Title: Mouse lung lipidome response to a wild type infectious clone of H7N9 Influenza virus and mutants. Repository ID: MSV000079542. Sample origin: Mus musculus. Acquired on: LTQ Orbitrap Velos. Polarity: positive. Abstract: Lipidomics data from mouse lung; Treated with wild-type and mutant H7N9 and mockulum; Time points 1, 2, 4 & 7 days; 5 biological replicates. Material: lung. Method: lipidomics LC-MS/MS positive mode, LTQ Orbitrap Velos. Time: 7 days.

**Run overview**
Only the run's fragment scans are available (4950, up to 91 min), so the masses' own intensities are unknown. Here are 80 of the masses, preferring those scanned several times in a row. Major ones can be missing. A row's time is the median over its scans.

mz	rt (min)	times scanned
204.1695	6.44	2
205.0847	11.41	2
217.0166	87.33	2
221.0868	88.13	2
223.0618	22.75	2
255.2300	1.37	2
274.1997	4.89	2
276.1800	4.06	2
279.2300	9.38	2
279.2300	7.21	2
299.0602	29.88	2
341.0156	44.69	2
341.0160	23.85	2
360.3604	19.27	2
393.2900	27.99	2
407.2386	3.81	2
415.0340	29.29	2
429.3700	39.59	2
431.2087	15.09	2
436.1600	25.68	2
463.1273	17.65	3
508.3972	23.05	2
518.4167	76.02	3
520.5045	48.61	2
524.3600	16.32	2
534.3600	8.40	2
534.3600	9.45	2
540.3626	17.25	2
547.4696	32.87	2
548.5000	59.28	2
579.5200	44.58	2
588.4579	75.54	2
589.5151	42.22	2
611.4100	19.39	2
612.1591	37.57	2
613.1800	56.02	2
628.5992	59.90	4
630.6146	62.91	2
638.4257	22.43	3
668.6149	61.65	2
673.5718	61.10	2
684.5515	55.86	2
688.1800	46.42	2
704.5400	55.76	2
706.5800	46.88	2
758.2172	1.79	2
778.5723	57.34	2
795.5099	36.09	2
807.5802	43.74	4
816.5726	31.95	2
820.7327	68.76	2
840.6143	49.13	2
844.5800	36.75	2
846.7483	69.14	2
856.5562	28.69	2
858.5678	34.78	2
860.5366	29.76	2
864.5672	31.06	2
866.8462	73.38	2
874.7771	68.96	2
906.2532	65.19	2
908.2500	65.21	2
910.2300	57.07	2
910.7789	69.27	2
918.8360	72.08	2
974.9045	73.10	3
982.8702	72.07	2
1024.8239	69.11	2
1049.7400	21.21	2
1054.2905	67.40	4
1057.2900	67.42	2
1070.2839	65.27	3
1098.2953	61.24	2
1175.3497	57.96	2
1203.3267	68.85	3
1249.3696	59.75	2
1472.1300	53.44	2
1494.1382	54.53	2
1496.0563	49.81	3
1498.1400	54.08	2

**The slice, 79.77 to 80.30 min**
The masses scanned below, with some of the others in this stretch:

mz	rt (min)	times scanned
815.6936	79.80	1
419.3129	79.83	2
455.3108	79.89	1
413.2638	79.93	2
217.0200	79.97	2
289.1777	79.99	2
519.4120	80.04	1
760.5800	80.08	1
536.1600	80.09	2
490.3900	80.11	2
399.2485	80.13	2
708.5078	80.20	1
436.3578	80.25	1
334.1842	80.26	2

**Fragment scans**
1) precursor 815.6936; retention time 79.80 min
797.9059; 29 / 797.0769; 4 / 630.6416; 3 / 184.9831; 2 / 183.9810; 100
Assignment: Tentative composition C47H96N2O6P+.

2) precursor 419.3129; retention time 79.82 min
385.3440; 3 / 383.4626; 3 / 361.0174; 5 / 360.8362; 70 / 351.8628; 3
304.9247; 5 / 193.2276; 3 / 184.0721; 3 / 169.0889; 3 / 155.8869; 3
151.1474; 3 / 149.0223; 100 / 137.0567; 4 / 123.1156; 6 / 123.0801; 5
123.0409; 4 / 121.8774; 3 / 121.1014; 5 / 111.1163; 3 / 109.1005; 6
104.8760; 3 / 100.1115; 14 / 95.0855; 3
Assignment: Fragments: 149.0223 C8H5O3+, 123.1156 C9H15+, 109.1005 C8H13+. Tentatively Diisononyl phthalate, CC(C)CCCCCCOC(=O)c1ccccc1C(=O)OCCCCCCC(C)C or a related isomer (C26H42O4, [M+H]+).
Candidates for C26H42O4 [M+H]+, with the chance of each:
- Diisononyl phthalate, CC(C)CCCCCCOC(=O)c1ccccc1C(=O)OCCCCCCC(C)C: 49%
- not listed: 51%

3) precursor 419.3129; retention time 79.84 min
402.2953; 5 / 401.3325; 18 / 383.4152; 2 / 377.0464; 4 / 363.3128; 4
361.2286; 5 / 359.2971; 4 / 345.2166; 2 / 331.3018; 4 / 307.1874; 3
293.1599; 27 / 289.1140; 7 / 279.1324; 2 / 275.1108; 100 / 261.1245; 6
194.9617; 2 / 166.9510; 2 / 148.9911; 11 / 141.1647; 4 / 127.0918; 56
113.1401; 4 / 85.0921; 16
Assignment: Tentative composition C26H43O4+. A better scan would help confirm this. Much of the strong signal is not assigned to this ion.

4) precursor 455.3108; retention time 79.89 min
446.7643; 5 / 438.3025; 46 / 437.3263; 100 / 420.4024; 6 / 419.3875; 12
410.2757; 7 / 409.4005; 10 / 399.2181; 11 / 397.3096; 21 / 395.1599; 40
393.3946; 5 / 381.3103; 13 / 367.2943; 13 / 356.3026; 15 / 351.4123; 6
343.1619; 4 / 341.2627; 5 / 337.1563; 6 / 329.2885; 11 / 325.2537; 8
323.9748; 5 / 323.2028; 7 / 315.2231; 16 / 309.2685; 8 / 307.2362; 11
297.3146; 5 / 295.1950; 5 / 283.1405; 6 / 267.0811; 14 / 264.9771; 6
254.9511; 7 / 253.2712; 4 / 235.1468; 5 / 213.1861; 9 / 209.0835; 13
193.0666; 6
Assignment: Tentative composition C27H44NaO4+. A better scan would help confirm this.

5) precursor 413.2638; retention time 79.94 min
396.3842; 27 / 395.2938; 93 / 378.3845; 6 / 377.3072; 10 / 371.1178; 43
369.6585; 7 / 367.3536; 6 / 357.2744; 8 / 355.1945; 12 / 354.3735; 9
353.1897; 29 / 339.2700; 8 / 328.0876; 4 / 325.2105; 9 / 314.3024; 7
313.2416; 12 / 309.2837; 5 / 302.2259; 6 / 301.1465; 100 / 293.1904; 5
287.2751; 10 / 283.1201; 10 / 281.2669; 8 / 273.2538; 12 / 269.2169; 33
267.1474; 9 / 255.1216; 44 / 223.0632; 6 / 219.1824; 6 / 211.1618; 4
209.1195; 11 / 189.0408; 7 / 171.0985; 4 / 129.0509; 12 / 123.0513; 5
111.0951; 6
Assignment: Tentative composition C24H38NaO4+. Much of the strong signal is not assigned to this ion.

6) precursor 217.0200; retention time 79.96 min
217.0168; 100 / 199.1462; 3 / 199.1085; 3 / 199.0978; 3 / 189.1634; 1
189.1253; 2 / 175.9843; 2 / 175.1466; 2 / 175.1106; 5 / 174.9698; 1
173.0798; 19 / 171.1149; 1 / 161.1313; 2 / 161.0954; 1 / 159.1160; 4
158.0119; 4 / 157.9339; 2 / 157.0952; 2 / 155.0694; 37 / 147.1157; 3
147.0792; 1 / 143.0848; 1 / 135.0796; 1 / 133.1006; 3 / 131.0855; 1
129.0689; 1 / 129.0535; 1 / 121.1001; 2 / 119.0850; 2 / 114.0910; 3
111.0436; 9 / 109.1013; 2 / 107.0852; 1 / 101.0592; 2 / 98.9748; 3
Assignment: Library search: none. No confident formula.

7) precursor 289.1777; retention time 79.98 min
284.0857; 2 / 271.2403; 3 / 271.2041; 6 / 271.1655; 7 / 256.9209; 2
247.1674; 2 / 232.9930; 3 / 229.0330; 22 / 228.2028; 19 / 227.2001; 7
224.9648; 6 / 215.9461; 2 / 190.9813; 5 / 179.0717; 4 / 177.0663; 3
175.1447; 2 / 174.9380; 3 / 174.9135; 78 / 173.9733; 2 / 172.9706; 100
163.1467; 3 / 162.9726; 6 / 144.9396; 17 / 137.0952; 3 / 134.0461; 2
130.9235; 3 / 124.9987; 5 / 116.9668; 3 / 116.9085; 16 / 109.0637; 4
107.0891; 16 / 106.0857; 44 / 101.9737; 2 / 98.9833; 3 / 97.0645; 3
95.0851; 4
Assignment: Tentative composition C18H25O3+. This spectrum alone may not be enough to confirm it. Much of the strong signal is not assigned to this ion.

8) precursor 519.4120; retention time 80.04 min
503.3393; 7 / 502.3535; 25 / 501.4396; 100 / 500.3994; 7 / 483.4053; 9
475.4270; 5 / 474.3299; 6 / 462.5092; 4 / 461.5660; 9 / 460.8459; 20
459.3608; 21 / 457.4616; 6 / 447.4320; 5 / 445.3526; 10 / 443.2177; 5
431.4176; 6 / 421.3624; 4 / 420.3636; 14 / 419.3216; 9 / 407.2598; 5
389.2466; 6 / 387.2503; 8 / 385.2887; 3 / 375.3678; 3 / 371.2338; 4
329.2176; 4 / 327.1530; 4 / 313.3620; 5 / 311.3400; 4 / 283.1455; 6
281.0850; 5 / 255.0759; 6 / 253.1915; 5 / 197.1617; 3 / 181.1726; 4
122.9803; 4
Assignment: Tentative composition C31H55N2O4+. A better scan would help confirm this.

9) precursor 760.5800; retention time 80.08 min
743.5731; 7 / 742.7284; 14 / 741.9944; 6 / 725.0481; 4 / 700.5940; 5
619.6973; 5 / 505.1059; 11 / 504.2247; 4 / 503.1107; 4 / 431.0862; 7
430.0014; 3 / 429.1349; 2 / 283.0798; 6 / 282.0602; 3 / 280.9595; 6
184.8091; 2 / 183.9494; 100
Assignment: Ion formula C42H83NO8P+; adduct and structure open. Much of the strong signal is not assigned to this ion.

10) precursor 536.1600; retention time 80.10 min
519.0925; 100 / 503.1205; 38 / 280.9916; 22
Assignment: Reads as siloxane background ion. A better scan would help confirm this.

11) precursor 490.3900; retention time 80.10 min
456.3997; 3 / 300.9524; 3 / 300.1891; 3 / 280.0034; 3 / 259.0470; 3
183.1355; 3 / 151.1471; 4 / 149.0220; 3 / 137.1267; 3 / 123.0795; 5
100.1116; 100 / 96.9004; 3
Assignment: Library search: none. Candidate ion formulas, none certain: C27H56NO4S+ 0.14. By mass alone: 100.1116 C6H14N+.

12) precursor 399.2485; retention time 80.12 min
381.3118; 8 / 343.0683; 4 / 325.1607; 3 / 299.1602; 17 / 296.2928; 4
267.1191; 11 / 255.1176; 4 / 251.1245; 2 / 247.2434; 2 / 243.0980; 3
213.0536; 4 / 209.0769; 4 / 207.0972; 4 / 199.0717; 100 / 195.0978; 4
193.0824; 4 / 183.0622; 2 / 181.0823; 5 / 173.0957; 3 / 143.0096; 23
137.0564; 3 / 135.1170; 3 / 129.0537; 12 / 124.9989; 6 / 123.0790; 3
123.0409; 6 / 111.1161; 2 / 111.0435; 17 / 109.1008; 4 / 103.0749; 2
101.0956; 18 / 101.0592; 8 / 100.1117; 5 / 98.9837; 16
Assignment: [M+H]+ of C18H39O7P; probably Tri(butoxyethyl)phosphate, CCCCOCCOP(=O)(OCCOCCCC)OCCOCCCC or a near isomer. Likely class: Organic phosphoric acids and derivatives.
Candidates for C18H39O7P [M+H]+, with the chance of each:
- Tri(butoxyethyl)phosphate, CCCCOCCOP(=O)(OCCOCCCC)OCCOCCCC: 44%
- not listed: 56%

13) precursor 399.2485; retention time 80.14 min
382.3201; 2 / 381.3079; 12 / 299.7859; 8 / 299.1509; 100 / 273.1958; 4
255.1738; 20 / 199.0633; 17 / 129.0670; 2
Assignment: Ion formula C18H40O7P+; adduct and structure open. A better scan would help confirm this. Much of the strong signal is not assigned to this ion.

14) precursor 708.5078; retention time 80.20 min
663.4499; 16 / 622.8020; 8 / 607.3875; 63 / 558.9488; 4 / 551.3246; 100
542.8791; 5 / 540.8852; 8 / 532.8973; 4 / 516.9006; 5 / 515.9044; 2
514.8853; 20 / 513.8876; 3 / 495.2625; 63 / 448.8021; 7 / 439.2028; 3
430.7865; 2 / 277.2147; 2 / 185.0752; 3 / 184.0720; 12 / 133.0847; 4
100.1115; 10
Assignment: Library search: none. No confident formula. Losses from the precursor: C2H7N to 663.4499. By mass alone: 100.1115 C6H14N+.

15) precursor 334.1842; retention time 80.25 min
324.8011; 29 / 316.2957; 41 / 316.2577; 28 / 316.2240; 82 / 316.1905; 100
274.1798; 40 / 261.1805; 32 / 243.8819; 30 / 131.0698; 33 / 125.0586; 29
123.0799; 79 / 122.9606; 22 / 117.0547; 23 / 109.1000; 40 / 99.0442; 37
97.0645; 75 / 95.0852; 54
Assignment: Tentative composition C15H28NO7+. This spectrum alone may not be enough to confirm it.

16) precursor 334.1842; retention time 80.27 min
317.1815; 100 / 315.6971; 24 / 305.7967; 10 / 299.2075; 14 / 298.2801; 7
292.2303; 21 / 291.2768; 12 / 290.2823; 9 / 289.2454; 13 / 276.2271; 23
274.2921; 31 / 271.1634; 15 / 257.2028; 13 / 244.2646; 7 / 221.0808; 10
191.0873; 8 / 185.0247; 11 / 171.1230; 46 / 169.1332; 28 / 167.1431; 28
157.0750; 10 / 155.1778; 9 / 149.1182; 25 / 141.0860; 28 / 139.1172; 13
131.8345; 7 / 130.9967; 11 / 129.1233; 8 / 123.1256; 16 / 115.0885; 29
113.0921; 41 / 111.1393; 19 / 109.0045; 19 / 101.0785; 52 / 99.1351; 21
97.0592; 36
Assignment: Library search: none. No confident formula. By mass alone: 171.1230 C7H15N4O+, 169.1332 C9H17N2O+.

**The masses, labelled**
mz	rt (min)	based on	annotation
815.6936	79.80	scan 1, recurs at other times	tentatively C47H96N2O6P+ (perhaps background, or a peak's tail)
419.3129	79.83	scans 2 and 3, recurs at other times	tentatively Diisononyl phthalate or an isomer, C26H42O4 [M+H]+, usually a lab contaminant (perhaps background, or a peak's tail)
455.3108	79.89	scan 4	tentatively C27H44NaO4+
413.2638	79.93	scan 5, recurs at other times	tentatively C24H38NaO4+ (the spectrum may be mixed) (perhaps background, or a peak's tail)
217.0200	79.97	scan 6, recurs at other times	unlabelled (perhaps background, or a peak's tail)
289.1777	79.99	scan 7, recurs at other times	tentatively C18H25O3+ (the spectrum may be mixed) (perhaps background, or a peak's tail)
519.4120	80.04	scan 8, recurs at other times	tentatively C31H55N2O4+ (perhaps background, or a peak's tail)
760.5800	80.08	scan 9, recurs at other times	probably C42H83NO8P+ (the spectrum may be mixed) (perhaps background, or a peak's tail)
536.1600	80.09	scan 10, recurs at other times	probably a siloxane background ion (perhaps background, or a peak's tail)
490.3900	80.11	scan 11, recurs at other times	unlabelled (perhaps background, or a peak's tail)
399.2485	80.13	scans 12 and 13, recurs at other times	likely Tri(butoxyethyl)phosphate or an isomer, C18H39O7P [M+H]+, usually a lab contaminant (perhaps background, or a peak's tail)
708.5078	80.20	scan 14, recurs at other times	unlabelled (perhaps background, or a peak's tail)
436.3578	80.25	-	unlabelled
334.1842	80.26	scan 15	tentatively C15H28NO7+